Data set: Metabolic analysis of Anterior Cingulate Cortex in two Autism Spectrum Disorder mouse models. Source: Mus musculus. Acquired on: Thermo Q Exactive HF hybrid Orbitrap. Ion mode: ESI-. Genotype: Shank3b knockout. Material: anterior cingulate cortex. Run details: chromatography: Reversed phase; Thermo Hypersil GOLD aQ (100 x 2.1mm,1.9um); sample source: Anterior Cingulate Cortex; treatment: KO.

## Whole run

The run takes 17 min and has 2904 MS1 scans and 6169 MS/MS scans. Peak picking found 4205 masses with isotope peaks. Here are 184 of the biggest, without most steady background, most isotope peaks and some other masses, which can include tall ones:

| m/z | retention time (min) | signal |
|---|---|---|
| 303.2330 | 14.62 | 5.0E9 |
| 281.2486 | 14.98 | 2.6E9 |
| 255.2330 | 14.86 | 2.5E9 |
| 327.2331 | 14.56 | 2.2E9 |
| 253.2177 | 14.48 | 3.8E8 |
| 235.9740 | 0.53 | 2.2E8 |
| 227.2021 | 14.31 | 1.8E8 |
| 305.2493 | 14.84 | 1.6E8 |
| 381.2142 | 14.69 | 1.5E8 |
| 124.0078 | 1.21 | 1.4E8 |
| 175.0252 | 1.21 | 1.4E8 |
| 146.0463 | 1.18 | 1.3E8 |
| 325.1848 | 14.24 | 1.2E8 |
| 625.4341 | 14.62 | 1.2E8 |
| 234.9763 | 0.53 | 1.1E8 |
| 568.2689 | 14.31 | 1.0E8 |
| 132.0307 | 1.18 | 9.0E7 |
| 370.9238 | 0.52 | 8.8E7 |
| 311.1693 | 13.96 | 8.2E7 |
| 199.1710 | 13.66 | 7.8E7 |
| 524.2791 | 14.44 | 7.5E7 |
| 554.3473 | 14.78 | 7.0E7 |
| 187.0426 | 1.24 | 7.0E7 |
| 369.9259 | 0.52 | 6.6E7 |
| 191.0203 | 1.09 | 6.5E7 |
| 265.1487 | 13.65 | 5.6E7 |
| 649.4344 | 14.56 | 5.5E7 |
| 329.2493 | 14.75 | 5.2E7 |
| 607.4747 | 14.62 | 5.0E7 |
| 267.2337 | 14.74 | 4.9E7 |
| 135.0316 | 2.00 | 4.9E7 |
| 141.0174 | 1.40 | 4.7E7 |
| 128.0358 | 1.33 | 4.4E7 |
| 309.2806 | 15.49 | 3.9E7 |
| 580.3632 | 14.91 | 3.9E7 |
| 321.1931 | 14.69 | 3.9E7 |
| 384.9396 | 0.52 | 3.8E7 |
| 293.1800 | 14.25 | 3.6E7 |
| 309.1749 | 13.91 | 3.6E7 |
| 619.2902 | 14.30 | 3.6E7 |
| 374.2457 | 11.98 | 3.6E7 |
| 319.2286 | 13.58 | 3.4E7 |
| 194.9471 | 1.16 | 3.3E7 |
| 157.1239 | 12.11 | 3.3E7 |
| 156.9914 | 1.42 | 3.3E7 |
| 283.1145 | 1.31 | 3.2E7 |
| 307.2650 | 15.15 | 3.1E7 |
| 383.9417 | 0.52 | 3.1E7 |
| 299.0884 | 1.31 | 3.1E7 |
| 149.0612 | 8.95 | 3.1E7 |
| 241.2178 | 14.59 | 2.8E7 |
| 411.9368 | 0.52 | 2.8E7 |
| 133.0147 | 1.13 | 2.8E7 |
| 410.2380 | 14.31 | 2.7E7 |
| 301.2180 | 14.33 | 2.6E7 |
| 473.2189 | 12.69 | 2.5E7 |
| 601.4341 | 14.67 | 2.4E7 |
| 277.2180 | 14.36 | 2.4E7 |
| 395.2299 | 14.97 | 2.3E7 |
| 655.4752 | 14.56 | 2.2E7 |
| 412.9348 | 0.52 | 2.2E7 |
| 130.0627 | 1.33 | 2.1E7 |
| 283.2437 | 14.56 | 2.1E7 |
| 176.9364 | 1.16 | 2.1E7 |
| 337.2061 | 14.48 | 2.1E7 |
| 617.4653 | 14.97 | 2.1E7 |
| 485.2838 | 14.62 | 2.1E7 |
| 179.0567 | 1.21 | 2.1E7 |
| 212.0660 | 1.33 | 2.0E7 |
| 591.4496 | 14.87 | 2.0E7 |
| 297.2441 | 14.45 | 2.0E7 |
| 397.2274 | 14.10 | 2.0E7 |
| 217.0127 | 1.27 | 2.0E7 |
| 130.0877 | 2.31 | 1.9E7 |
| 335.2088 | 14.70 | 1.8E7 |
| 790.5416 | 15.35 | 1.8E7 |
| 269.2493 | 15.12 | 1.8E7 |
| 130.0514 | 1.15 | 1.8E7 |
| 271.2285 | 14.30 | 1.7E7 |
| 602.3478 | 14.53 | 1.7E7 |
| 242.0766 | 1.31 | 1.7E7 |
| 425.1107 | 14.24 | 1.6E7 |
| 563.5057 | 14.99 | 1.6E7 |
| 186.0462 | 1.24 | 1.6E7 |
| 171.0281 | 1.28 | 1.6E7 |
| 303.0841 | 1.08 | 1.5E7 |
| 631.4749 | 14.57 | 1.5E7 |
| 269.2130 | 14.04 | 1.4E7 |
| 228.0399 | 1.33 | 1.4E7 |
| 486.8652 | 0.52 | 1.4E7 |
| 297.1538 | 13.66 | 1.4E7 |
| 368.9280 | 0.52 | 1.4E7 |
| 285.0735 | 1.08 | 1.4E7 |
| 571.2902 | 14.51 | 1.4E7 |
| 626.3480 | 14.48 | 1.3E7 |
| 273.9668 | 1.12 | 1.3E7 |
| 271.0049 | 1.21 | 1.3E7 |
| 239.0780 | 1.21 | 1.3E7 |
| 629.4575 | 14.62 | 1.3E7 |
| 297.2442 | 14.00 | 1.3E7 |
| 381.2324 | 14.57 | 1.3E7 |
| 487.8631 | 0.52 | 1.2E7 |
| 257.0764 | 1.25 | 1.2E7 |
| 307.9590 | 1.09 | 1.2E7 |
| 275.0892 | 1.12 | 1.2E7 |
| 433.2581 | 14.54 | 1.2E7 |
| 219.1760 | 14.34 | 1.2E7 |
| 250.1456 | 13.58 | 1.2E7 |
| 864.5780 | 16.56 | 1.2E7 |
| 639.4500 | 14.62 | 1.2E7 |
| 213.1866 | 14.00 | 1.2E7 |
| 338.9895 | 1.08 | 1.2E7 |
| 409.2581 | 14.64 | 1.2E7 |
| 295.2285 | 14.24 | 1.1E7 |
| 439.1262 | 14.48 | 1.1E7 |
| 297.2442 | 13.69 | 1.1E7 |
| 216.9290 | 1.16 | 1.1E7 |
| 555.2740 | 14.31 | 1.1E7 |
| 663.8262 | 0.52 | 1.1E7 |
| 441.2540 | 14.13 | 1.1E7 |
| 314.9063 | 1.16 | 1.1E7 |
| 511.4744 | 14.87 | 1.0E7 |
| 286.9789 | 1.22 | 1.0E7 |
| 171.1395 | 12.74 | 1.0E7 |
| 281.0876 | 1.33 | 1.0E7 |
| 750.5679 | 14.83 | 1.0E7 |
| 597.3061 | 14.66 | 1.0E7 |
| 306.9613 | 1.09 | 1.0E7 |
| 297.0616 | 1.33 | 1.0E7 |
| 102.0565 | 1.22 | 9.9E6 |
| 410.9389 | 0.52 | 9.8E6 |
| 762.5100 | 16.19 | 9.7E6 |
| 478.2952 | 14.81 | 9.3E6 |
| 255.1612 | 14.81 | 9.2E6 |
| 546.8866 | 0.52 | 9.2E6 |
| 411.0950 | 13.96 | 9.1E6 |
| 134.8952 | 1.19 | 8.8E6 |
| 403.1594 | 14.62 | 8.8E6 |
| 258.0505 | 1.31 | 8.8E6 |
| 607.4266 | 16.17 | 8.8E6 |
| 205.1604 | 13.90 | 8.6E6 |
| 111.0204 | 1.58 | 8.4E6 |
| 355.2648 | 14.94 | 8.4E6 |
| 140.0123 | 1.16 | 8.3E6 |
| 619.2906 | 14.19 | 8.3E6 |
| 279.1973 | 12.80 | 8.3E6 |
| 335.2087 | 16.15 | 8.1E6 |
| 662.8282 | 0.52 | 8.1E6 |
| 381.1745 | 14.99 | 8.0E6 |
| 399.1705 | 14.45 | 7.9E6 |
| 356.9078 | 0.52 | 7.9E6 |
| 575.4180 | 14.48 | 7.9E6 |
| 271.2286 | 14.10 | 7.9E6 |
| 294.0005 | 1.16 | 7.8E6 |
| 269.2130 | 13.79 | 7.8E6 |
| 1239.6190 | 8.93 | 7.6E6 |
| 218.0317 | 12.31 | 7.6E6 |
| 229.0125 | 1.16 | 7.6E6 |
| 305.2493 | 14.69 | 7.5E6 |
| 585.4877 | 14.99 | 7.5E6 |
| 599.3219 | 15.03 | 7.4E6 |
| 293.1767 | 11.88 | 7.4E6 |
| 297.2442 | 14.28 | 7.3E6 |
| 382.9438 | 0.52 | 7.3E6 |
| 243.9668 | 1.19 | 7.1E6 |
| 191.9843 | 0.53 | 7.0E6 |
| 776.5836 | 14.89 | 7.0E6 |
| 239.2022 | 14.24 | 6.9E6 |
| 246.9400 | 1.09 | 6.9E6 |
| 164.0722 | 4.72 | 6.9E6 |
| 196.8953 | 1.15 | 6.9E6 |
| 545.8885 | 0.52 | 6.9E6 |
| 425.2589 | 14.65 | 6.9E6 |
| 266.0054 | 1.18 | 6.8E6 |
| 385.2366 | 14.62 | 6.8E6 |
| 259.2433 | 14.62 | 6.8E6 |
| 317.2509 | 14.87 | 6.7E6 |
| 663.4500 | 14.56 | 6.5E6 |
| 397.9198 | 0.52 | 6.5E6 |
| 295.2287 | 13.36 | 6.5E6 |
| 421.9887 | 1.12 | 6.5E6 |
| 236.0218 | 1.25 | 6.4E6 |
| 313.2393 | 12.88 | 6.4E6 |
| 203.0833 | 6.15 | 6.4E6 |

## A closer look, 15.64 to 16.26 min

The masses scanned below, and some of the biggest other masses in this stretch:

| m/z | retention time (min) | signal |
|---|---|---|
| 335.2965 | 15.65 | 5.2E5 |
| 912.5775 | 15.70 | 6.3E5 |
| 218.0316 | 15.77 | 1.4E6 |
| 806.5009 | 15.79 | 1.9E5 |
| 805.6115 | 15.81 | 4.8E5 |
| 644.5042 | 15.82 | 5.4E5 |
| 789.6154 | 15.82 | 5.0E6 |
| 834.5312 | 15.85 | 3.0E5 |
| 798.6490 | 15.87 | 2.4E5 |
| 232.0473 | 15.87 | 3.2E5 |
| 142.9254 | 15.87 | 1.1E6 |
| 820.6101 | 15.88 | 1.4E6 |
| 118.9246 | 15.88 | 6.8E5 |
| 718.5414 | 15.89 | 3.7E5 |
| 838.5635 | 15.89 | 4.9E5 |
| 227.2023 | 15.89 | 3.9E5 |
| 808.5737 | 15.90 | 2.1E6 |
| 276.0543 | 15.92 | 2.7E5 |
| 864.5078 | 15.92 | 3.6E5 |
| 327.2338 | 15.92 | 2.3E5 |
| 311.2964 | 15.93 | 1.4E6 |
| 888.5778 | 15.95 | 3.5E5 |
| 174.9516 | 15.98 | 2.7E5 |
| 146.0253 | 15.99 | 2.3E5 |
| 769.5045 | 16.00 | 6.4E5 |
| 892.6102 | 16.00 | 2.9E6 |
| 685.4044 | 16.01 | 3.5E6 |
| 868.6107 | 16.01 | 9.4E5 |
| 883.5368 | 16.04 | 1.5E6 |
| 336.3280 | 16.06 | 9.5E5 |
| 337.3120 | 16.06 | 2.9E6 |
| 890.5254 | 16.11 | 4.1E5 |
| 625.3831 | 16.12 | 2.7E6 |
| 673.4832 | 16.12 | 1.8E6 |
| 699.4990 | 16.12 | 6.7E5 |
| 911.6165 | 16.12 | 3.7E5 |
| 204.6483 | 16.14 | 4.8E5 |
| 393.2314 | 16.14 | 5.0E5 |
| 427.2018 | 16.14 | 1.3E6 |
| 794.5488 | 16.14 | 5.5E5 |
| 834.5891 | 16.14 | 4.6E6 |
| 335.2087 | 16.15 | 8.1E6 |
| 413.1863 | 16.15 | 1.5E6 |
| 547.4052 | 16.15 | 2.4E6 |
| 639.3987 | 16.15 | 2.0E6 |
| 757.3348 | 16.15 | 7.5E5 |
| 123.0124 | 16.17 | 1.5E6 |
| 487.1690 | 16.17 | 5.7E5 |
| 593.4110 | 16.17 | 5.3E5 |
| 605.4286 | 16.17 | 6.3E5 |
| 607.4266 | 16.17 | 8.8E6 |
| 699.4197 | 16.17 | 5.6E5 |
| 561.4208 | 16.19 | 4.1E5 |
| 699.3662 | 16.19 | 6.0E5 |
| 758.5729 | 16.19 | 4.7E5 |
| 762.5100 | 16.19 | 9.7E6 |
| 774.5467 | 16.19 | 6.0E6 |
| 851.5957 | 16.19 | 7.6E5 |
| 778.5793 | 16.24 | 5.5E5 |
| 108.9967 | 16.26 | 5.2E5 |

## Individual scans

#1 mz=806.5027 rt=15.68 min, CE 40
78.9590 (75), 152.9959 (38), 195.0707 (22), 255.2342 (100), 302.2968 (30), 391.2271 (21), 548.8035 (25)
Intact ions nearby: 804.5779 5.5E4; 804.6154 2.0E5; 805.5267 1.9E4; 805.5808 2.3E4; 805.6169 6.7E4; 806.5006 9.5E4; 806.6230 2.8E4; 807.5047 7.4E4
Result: Fragment formulas: 255.2342 C16H31O2-, 152.9959 C3H6O5P-, 78.9590 O3P-. Lipid PS 38:6 (C44H74NO10P, [M-H]-); chains and positions are not fixed.

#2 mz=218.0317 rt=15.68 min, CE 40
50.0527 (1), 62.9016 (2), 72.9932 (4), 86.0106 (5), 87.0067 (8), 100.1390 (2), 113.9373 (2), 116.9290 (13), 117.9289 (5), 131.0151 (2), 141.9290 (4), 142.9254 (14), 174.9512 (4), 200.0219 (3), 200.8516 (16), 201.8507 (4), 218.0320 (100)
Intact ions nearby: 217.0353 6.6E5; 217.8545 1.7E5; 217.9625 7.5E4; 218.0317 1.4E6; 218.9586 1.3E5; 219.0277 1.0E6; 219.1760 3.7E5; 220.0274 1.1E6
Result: Reads as inorganic or metal-containing ion.

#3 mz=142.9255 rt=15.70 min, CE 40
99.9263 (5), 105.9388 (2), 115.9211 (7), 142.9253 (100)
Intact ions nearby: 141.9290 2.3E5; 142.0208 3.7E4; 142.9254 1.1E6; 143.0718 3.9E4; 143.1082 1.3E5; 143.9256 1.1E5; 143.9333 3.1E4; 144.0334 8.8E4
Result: Ion formula probably C3BrN2-. This scan alone may not settle the call.

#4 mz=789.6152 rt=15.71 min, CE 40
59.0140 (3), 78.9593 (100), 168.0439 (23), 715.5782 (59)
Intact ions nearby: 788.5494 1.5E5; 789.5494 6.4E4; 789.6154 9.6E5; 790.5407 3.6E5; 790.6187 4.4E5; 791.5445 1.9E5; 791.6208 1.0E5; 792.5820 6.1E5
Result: Fragments: 715.5782 C40H80N2O6P-, 168.0439 C4H11NO4P-, 78.9593 O3P-. Lipid SM 36:1;O2 (C41H83N2O6P, [M+CH3COO]-); chains and positions are not fixed.

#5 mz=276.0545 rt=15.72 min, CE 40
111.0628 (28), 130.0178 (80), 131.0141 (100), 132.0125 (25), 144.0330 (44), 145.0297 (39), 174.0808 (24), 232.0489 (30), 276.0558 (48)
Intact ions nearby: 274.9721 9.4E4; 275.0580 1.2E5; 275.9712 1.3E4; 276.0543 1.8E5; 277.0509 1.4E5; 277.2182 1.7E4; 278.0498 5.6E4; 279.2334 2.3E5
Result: Tentative formulas, best first: C13H11ClN3O2-, score 0.12.

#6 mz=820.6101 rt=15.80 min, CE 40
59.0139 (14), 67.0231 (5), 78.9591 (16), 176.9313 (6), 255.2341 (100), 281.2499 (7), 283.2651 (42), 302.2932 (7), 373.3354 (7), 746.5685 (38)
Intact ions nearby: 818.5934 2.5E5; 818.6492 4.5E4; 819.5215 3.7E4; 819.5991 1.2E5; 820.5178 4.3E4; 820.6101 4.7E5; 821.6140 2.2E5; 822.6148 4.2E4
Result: Assigned product ions: 283.2651 C18H35O2-, 255.2341 C16H31O2-, 78.9591 O3P-, 59.0139 C2H3O2-. The fragments point to phosphatidylcholine: PC 16:0_18:0, C42H84NO8P, [M+CH3COO]-.

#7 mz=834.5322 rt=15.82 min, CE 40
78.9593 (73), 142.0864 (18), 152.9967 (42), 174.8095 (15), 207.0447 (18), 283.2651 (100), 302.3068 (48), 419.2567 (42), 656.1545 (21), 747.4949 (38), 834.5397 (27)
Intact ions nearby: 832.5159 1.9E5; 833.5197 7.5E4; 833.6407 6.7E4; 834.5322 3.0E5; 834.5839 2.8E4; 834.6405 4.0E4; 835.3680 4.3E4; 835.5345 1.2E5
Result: Assigned product ions: 302.3068 C18H40NO2-, 283.2651 C18H35O2-, 152.9967 C3H6O5P-, 78.9593 O3P-. C46H77NO10P-; most likely C46H78NO10P as [M-H]-. No structure assigned. Class: Glycerophospholipids.

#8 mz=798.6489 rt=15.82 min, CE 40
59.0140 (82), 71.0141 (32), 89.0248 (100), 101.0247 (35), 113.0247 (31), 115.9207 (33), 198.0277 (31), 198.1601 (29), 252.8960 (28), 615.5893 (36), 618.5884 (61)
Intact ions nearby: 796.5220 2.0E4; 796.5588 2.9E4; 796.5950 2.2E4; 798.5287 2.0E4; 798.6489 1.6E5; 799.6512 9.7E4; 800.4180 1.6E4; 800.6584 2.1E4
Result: Fragment formulas: 615.5893 C45H75-, 113.0247 C5H5O3-, 101.0247 C4H5O3-, 89.0248 C3H5O3-, 71.0141 C3H3O2-, 59.0140 C2H3O2-. Lipid HexCer 40:1;O3 (C46H89NO9, [M-H]-); chains and positions are not fixed.

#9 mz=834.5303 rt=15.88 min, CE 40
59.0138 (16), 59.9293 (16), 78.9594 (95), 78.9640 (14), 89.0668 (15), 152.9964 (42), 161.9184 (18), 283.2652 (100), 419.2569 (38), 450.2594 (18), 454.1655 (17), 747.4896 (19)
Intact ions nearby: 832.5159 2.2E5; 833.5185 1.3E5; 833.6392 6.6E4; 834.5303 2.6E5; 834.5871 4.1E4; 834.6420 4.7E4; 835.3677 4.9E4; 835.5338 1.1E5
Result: Peaks explained: 419.2569 C21H40O6P-, 283.2652 C18H35O2-, 152.9964 C3H6O5P-, 78.9594 O3P-. C46H77NO10P-; most likely C46H78NO10P as [M-H]-. No structure assigned. Class: Glycerophospholipids.

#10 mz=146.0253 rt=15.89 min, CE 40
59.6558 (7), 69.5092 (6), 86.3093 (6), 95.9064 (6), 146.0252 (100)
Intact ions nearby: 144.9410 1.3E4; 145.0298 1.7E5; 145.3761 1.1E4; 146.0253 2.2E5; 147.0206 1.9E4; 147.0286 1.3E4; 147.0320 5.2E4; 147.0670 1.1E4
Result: Ion formula probably C8H4NO2-. This scan alone may not settle the call.

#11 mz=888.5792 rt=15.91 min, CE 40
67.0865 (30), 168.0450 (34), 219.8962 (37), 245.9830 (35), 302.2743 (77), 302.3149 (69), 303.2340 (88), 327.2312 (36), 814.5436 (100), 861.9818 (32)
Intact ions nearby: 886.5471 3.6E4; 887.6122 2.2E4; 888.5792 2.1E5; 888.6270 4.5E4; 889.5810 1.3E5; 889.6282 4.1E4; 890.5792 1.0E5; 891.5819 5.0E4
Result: Assigned ions: 814.5436 C47H77NO8P-, 327.2312 C15H36O5P-, 303.2340 C20H31O2-. The fragments point to phosphatidylcholine: PC 20:4_20:4, C48H80NO8P, [M+CH3COO]-.

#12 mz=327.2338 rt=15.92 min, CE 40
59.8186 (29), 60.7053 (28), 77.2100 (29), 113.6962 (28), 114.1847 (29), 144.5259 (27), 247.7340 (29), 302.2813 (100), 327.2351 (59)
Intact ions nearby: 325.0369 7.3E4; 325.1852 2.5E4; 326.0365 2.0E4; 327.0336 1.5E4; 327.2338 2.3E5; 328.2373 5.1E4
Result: Ion formula probably C22H31O2-. This scan alone may not settle the call. Some main peaks are unassigned, so the spectrum may be mixed.

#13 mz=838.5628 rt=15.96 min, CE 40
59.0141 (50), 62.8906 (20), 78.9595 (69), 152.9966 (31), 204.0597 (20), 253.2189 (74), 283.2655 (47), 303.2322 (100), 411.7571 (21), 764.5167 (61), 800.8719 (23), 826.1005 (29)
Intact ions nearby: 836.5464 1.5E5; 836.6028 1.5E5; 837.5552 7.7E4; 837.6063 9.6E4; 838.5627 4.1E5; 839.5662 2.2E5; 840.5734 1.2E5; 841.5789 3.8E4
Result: Composition C46H81NO10P-; not identified further. Class: Glycerophospholipids.

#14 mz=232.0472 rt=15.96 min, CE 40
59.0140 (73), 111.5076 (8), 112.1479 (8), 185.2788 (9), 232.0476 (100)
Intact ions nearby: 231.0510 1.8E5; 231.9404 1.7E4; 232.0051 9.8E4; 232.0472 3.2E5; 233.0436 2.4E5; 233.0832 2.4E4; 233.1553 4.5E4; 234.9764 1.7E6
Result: Ion formula probably C8H10NO7-. This scan alone may not settle the call.
Candidates for C8H11NO7 [M-H]-, with the chance of each: 2,3-diacetyloxy-4-amino-4-oxobutanoic acid, CC(=O)OC(C(N)=O)C(OC(C)=O)C(=O)O (0.17); CC(=O)OC1COC2C(O[N+](=O)[O-])COC12 (0.04); something else (0.79)

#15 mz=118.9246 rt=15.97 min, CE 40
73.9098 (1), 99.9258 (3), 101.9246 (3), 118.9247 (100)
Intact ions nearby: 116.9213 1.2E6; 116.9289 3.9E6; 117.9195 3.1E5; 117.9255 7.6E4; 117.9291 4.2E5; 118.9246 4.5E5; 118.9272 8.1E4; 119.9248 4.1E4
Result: Reads as inorganic or metal-containing ion. This scan alone may not settle the call.

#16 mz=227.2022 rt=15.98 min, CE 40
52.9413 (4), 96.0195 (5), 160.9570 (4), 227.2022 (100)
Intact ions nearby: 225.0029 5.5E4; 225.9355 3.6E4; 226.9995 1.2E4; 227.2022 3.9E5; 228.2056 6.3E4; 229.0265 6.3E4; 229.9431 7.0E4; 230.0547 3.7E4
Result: Ion formula probably C14H27O2-.

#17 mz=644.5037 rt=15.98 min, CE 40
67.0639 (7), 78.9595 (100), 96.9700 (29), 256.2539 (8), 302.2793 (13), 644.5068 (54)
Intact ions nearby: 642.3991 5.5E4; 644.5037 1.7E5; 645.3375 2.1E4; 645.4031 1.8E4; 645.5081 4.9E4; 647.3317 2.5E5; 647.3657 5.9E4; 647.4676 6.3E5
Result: Assigned ions: 96.9700 H2O4P-, 78.9595 O3P-. Lipid CerP 36:1;O2 (C36H72NO6P, [M-H]-); chains and positions are not fixed.

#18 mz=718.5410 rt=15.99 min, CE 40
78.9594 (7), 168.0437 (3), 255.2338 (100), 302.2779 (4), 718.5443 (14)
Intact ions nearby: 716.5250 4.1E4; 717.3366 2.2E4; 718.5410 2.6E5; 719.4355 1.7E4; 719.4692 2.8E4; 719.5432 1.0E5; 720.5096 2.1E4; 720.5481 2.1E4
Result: Assigned ions: 255.2338 C16H31O2-, 78.9594 O3P-. Composition C39H77NO8P-; not identified further. Class: Glycerophospholipids.

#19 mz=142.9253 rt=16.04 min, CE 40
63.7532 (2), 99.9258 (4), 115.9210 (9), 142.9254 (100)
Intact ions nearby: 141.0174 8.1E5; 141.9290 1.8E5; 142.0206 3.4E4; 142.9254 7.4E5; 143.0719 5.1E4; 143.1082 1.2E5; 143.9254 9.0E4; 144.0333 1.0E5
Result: Ion formula probably C3BrN2-.

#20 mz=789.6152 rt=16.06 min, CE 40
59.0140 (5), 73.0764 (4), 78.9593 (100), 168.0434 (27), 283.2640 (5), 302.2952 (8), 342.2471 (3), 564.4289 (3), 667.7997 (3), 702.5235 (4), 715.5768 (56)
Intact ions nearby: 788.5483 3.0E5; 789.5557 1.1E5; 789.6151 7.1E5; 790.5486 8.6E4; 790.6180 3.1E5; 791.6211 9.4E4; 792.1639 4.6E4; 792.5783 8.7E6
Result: Lipid SM 36:1;O2 (C41H83N2O6P, [M+CH3COO]-); chains and positions are not fixed.

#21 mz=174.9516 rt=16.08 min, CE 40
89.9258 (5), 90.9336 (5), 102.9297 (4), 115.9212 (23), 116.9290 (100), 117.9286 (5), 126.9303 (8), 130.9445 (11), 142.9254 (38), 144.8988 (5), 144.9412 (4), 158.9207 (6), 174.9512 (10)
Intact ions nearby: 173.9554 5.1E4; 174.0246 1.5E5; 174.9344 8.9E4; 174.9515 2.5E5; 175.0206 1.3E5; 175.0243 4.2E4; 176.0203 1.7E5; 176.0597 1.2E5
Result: Reads as inorganic or metal-containing ion. The spectrum may be mixed.

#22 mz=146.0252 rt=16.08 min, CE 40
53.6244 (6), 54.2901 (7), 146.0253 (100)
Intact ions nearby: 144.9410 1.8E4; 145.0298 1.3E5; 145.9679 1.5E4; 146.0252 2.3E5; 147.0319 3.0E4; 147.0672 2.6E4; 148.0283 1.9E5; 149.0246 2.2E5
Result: Ion formula probably C8H4NO2-. This scan alone may not settle the call.

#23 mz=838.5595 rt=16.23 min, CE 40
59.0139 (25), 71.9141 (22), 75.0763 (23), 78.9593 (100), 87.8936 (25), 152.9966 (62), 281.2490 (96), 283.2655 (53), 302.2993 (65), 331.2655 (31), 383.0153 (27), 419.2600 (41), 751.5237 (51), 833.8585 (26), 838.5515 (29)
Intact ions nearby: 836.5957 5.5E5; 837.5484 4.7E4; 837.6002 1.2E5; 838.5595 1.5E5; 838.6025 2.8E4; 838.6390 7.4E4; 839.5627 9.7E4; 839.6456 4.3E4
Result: Assigned ions: 281.2490 C18H33O2-, 78.9593 O3P-. C46H81NO10P-; most likely C46H82NO10P as [M-H]-. No structure assigned. Class: Glycerophospholipids.

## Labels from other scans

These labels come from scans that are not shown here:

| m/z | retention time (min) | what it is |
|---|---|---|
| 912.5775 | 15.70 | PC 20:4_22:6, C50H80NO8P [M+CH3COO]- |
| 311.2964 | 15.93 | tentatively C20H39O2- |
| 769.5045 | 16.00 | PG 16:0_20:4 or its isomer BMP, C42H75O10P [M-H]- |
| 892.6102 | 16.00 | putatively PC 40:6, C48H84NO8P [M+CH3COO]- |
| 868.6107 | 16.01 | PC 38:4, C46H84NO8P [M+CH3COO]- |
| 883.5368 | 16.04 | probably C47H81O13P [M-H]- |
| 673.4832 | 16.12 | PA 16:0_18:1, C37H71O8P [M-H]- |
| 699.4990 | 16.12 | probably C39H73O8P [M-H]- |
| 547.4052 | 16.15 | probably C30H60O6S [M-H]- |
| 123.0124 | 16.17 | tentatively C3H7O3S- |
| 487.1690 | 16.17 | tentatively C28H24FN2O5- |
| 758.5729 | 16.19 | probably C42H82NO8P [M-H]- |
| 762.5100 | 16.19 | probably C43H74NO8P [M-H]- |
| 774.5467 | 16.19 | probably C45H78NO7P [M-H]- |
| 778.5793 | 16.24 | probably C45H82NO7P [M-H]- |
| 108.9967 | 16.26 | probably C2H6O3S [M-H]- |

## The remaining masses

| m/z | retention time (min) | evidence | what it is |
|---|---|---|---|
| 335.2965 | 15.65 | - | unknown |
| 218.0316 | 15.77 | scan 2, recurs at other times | probably an inorganic or metal-containing ion (perhaps background, or a peak's tail) |
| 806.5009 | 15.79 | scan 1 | PS 38:6, C44H74NO10P [M-H]- |
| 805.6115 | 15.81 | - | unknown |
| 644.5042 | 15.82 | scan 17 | CerP 36:1;O2, C36H72NO6P [M-H]- |
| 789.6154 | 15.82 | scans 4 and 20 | SM 36:1;O2, C41H83N2O6P [M+CH3COO]- |
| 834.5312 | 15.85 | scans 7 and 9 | probably C46H78NO10P [M-H]- |
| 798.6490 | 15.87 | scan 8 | HexCer 40:1;O3, C46H89NO9 [M-H]- |
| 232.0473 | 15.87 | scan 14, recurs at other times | tentatively C8H10NO7- (perhaps background, or a peak's tail) |
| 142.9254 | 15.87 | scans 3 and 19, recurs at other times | tentatively C3BrN2- (perhaps background, or a peak's tail) |
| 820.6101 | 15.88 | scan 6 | PC 16:0_18:0, C42H84NO8P [M+CH3COO]- |
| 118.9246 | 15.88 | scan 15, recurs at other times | probably an inorganic or metal-containing ion (perhaps background, or a peak's tail) |
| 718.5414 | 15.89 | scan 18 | C39H77NO8P- |
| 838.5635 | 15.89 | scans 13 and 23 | probably C46H82NO10P [M-H]- |
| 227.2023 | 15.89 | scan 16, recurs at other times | tentatively C14H27O2- (perhaps background, or a peak's tail) |
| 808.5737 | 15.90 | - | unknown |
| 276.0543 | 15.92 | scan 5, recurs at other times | unknown (perhaps background, or a peak's tail) |
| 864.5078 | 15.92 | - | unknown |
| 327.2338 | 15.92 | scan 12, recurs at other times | tentatively C22H31O2- (the spectrum may be mixed) (perhaps background, or a peak's tail) |
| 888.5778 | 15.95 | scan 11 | PC 20:4_20:4, C48H80NO8P [M+CH3COO]- |
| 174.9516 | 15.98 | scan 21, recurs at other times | probably an inorganic or metal-containing ion (perhaps background, or a peak's tail) |
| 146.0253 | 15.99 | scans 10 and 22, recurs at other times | tentatively C8H4NO2- (perhaps background, or a peak's tail) |
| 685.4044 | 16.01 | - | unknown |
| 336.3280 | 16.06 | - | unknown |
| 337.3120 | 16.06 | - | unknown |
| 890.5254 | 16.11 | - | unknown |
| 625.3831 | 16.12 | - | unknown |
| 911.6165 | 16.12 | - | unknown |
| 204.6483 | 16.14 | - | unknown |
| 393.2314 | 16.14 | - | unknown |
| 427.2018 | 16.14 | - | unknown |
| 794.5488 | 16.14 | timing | probably [M+Cl]- of the molecule that gives 758.5729 (C42H82NO8P) |
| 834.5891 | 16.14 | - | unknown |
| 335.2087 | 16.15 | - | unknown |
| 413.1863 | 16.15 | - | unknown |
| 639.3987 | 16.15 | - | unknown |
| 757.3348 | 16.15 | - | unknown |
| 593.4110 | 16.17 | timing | probably [M+HCOO]- of the molecule that gives 547.4052 (C30H60O6S) |
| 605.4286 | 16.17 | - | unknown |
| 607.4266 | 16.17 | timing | probably [M+CH3COO]- of the molecule that gives 547.4052 (C30H60O6S) |
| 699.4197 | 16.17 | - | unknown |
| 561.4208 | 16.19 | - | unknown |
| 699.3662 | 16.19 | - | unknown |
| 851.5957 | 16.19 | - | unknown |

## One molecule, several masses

- At 16.15 min, 3 masses probably come from one molecule, C30H60O6S: 547.4052 [M-H]-, 593.4110 [M+HCOO]- and 607.4266 [M+CH3COO]-.
- At 16.19 min, 2 masses probably come from one molecule, C42H82NO8P: 758.5729 [M-H]- and 794.5488 [M+Cl]-.